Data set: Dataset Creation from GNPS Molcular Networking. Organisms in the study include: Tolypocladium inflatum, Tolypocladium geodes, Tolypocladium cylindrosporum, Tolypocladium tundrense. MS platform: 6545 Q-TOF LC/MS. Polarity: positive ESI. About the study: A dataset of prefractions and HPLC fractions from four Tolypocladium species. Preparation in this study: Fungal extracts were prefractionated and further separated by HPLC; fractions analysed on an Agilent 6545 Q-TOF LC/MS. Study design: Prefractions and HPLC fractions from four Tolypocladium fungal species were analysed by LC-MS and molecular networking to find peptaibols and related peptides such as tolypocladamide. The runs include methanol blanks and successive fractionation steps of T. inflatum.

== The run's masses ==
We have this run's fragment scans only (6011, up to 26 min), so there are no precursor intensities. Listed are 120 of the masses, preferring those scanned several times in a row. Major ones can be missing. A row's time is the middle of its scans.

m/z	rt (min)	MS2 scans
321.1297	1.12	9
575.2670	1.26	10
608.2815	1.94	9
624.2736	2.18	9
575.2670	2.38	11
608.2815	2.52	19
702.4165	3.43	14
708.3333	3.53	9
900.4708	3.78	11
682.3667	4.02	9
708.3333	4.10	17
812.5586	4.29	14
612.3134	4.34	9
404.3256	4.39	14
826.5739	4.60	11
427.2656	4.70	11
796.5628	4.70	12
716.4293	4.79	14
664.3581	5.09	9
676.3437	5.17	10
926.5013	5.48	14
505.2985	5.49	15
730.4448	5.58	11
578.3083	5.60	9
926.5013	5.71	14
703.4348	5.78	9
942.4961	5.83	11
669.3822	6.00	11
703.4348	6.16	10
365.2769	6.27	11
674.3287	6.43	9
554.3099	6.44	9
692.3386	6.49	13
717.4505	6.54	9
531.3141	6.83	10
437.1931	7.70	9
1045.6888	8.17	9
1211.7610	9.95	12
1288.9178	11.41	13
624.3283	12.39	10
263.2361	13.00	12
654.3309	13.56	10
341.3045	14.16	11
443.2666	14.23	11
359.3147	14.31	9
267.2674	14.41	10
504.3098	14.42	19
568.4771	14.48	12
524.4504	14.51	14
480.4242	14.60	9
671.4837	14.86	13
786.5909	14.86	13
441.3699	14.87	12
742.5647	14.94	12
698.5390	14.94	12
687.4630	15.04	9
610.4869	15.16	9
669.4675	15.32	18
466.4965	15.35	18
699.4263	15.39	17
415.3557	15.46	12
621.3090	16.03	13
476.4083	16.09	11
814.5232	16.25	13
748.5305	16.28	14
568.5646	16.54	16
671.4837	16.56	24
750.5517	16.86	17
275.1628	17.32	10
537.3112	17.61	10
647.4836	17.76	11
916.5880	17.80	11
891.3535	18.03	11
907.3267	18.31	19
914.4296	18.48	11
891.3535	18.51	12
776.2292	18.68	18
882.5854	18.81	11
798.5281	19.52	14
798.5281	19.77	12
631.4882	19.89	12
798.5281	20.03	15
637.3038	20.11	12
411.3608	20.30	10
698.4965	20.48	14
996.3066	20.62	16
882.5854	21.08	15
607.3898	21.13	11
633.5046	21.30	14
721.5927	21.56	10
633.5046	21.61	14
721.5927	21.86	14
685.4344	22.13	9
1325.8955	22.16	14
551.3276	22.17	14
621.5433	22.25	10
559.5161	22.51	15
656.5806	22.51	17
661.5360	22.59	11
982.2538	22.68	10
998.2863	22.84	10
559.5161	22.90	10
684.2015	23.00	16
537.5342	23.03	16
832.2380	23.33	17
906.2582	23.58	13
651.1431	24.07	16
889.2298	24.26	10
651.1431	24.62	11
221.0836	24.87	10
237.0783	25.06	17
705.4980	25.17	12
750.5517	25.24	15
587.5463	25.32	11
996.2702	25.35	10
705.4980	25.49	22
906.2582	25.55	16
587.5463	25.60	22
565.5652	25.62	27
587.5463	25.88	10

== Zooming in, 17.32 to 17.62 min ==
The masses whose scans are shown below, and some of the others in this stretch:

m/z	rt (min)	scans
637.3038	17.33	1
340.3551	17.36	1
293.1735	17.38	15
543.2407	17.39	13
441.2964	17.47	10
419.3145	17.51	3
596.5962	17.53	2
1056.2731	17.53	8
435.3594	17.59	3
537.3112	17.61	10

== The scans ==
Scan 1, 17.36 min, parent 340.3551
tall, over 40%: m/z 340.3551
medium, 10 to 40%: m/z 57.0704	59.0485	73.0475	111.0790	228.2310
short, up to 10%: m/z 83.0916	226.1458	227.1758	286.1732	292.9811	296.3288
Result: Ion formula probably C22H46NO+. A better scan would help confirm this.

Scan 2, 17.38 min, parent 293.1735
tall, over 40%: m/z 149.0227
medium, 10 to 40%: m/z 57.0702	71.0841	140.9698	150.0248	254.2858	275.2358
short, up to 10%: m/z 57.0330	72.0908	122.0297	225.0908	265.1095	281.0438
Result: Ion C17H25O4+, likely [M+H]+ of C17H24O4; structure open. Class: Benzene and substituted derivatives. A better scan would help confirm this.
Possible structures for C17H24O4 [M+H]+ (probability): monoisononyl phthalate, CC(C)CCCCCCOC(=O)c1ccccc1C(=O)O 0.12; 1-O-butyl 2-O-pentyl benzene-1,2-dicarboxylate, CCCCCOC(=O)c1ccccc1C(=O)OCCCC 0.07; 2-nonoxycarbonylbenzoic acid, CCCCCCCCCOC(=O)c1ccccc1C(=O)O 0.04; something else 0.77
Assigned peaks: 57.0330 = C3H5O+; 57.0702 = C4H9+; 149.0227 = C8H5O3+

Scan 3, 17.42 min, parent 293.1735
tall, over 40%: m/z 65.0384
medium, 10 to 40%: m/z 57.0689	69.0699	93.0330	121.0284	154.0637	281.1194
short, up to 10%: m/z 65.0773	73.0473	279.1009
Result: Ion C17H25O4+, likely [M+H]+ of C17H24O4; structure open. Class: Benzene and substituted derivatives.
Assigned peaks: 57.0689 = C4H9+; 65.0384 = C5H5+; 69.0699 = C5H9+; 93.0330 = C6H5O+; 121.0284 = C7H5O2+

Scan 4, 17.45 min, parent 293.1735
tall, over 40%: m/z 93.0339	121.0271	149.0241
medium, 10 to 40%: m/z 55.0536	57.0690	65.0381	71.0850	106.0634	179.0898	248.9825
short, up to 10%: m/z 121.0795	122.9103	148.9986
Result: Ion C17H25O4+, likely [M+H]+ of C17H24O4; structure open.
Possible structures for C17H24O4 [M+H]+ (probability): monoisononyl phthalate, CC(C)CCCCCCOC(=O)c1ccccc1C(=O)O 0.12; 2-nonoxycarbonylbenzoic acid, CCCCCCCCCOC(=O)c1ccccc1C(=O)O 0.08; something else 0.80
Assigned peaks: 55.0536 = C4H7+; 57.0690 = C4H9+; 65.0381 = C5H5+; 71.0850 = C5H11+; 93.0339 = C6H5O+; 149.0241 = C8H5O3+

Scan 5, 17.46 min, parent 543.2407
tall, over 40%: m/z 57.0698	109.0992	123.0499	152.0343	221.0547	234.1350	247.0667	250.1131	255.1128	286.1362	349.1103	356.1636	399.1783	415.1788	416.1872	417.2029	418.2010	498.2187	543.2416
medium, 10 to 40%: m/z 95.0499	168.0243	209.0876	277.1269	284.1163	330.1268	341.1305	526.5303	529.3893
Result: Mass differences fit CH3NO to 498.2187. Small ions: 95.0499 C6H7O+, 57.0698 C4H9+. No formula scored well. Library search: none.

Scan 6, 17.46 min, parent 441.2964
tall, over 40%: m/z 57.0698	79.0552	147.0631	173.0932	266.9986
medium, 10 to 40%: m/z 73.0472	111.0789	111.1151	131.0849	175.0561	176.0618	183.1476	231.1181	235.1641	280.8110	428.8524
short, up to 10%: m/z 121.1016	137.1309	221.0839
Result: Ion formula probably C26H42NaO4+. A better scan would help confirm this.

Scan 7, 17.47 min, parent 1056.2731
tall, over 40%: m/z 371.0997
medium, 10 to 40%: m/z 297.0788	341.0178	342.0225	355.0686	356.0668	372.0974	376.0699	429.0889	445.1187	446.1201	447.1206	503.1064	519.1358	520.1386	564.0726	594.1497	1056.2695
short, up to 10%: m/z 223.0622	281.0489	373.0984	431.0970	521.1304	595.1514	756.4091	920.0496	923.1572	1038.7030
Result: Reads as siloxane background ion. A better scan would help confirm this.

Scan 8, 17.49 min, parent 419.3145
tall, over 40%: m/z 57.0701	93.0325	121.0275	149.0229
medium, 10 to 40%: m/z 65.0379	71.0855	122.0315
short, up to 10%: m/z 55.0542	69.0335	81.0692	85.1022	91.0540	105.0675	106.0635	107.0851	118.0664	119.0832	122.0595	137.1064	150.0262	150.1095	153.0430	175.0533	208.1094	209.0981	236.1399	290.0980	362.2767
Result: Neutral formula C26H42O4 ([M+H]+); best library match Diisononyl phthalate, SMILES CC(C)CCCCCCOC(=O)c1ccccc1C(=O)OCCCCCCC(C)C. A positional isomer or stereoisomer could give the same spectrum.
Assigned peaks: 57.0701 = C4H9+; 65.0379 = C5H5+; 71.0855 = C5H11+; 93.0325 = C6H5O+; 121.0275 = C7H5O2+; 149.0229 = C8H5O3+

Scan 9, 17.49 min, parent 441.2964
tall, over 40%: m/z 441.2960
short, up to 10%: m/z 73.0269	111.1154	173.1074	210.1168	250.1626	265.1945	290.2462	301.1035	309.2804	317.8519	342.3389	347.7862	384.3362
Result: Ion formula probably C26H42NaO4+. A better scan would help confirm this.

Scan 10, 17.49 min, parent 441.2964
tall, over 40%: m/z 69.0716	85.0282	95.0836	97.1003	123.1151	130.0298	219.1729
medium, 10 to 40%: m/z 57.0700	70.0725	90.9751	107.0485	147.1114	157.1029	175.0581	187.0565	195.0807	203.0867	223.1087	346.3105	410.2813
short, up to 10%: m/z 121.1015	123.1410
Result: Ion formula probably C26H42NaO4+. A better scan would help confirm this.
Assigned peaks: 57.0700 = C4H9+; 85.0282 = C4H5O2+; 97.1003 = C7H13+; 107.0485 = C7H7O+; 195.0807 = C14H11O+; 223.1087 = C14H16NaO+

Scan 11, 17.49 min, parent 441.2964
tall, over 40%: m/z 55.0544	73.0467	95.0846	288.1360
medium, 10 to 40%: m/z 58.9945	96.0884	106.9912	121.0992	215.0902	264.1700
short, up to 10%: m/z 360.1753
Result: Ion formula probably C26H42NaO4+. A better scan would help confirm this.
Assigned peaks: 55.0544 = C4H7+; 95.0846 = C7H11+

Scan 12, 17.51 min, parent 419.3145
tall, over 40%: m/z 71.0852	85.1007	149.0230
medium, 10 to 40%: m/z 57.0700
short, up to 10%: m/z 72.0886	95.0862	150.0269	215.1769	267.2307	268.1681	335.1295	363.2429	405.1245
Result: Tentative formulas, best first: C26H43O4+ 0.86. Under C26H43O4+: fragments: 149.0230 C8H5O3+, 85.1007 C6H13+, 71.0852 C5H11+, 57.0700 C4H9+. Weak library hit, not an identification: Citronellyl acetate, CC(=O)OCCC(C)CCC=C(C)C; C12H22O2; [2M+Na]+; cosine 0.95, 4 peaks.

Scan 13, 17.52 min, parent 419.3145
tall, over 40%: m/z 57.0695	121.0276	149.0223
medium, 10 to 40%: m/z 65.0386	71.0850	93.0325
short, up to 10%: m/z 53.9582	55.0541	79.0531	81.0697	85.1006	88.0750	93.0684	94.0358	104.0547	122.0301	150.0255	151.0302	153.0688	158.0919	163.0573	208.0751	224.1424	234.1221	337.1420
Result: Neutral formula C26H42O4 ([M+H]+); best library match Diisononyl phthalate, SMILES C(CCCCC(C)C)COC(=O)c1ccccc1C(=O)OCCCCCCC(C)C. Isomers are not excluded.
Assigned peaks: 57.0695 = C4H9+; 65.0386 = C5H5+; 71.0850 = C5H11+; 93.0325 = C6H5O+; 121.0276 = C7H5O2+; 149.0223 = C8H5O3+

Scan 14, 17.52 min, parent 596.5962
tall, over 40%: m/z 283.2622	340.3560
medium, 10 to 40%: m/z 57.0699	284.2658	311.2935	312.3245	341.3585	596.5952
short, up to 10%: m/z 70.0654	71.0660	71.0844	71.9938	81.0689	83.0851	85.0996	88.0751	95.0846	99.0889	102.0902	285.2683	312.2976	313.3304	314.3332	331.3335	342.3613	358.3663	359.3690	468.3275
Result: Ion formula probably C38H78NO3+.
Assigned peaks: 57.0699 = C4H9+; 71.0844 = C5H11+; 88.0751 = C4H10NO+; 95.0846 = C7H11+; 283.2622 = C18H35O2+; 311.2935 = C20H39O2+; 312.3245 = C20H42NO+; 340.3560 = C22H46NO+; 358.3663 = C22H48NO2+; 596.5952 = precursor

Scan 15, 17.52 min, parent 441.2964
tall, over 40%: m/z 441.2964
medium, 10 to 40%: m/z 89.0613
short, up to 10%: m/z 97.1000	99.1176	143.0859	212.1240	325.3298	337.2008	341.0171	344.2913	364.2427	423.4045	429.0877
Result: Ion formula probably C26H42NaO4+. A better scan would help confirm this.

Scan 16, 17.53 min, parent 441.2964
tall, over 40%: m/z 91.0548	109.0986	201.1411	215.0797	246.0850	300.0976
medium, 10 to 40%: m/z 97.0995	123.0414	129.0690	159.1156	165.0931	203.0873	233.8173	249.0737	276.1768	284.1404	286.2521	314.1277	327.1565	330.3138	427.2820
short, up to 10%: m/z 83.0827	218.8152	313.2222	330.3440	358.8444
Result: Ion formula probably C26H42NaO4+. A better scan would help confirm this.

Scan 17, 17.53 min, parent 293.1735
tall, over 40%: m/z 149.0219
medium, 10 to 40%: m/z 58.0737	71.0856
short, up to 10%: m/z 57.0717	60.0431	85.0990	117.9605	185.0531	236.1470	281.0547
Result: Ion formula C17H25O4+; adduct and structure open. A better scan would help confirm this.

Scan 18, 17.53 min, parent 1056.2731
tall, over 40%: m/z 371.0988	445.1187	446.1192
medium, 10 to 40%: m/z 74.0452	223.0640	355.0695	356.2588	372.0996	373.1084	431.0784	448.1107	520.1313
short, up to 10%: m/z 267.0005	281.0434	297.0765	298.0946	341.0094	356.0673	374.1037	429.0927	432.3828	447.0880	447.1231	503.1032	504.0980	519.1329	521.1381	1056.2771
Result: Reads as siloxane background ion. A better scan would help confirm this.

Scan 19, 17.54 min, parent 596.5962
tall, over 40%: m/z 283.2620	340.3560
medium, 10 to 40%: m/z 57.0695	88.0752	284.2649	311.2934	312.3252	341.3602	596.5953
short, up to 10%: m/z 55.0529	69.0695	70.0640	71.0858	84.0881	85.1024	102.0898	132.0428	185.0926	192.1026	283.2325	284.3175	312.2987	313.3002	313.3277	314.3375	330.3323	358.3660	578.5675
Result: Ion formula probably C38H78NO3+.
Assigned peaks: 57.0695 = C4H9+; 88.0752 = C4H10NO+; 283.2620 = C18H35O2+; 311.2934 = C20H39O2+; 312.3252 = C20H42NO+; 340.3560 = C22H46NO+; 358.3660 = C22H48NO2+; 596.5953 = precursor

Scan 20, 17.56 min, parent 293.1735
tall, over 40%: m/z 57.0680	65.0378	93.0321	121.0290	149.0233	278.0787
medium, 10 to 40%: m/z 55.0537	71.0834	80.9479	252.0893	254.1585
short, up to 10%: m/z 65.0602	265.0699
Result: Ion formula C17H25O4+; adduct and structure open. A better scan would help confirm this.

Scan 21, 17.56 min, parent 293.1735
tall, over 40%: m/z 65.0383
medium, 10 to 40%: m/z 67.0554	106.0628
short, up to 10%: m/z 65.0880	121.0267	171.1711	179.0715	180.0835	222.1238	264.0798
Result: Ion formula probably C17H25O4+.
Possible structures for C17H24O4 [M+H]+ (probability): (1-ethoxycyclopentyl)-[2-(2-methoxyethoxy)phenyl]methanone, CCOC1(C(=O)c2ccccc2OCCOC)CCCC1 0.08; monoisononyl phthalate, CC(C)CCCCCCOC(=O)c1ccccc1C(=O)O 0.04; something else 0.88
Assigned peaks: 65.0383 = C5H5+

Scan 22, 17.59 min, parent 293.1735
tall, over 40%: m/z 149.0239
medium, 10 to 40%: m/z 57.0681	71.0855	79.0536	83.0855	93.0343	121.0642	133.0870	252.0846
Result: Ion formula C17H25O4+; adduct and structure open.
Possible structures for C17H24O4 [M+H]+ (probability): monoisononyl phthalate, CC(C)CCCCCCOC(=O)c1ccccc1C(=O)O 0.21; 2-(6-methyloctoxycarbonyl)benzoic acid, CCC(C)CCCCCOC(=O)c1ccccc1C(=O)O 0.08; 1-O-butyl 2-O-pentyl benzene-1,2-dicarboxylate, CCCCCOC(=O)c1ccccc1C(=O)OCCCC 0.07; 2-nonoxycarbonylbenzoic acid, CCCCCCCCCOC(=O)c1ccccc1C(=O)O 0.07; 2-(2-methyloctoxycarbonyl)benzoic acid, CCCCCCC(C)COC(=O)c1ccccc1C(=O)O 0.05; something else 0.52
Assigned peaks: 71.0855 = C5H11+; 79.0536 = C6H7+; 83.0855 = C6H11+; 93.0343 = C6H5O+; 121.0642 = C8H9O+; 149.0239 = C8H5O3+

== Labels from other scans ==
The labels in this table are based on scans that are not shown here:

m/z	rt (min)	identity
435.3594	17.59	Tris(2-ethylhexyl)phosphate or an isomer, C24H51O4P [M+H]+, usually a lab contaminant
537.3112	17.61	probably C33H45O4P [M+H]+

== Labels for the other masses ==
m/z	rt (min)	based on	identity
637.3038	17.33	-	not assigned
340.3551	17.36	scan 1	tentatively C22H46NO+
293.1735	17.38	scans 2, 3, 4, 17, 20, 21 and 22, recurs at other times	probably C17H24O4 [M+H]+ (perhaps background, or a peak's tail)
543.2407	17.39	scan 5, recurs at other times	not assigned (perhaps background, or a peak's tail)
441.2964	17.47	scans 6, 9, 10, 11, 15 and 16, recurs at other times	tentatively C26H42NaO4+ (perhaps background, or a peak's tail)
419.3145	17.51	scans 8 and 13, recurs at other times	putatively Diisononyl phthalate or an isomer, C26H42O4 [M+H]+, usually a lab contaminant (perhaps background, or a peak's tail)
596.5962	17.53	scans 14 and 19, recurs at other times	tentatively C38H78NO3+ (perhaps background, or a peak's tail)
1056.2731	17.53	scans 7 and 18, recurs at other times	probably a siloxane background ion (perhaps background, or a peak's tail)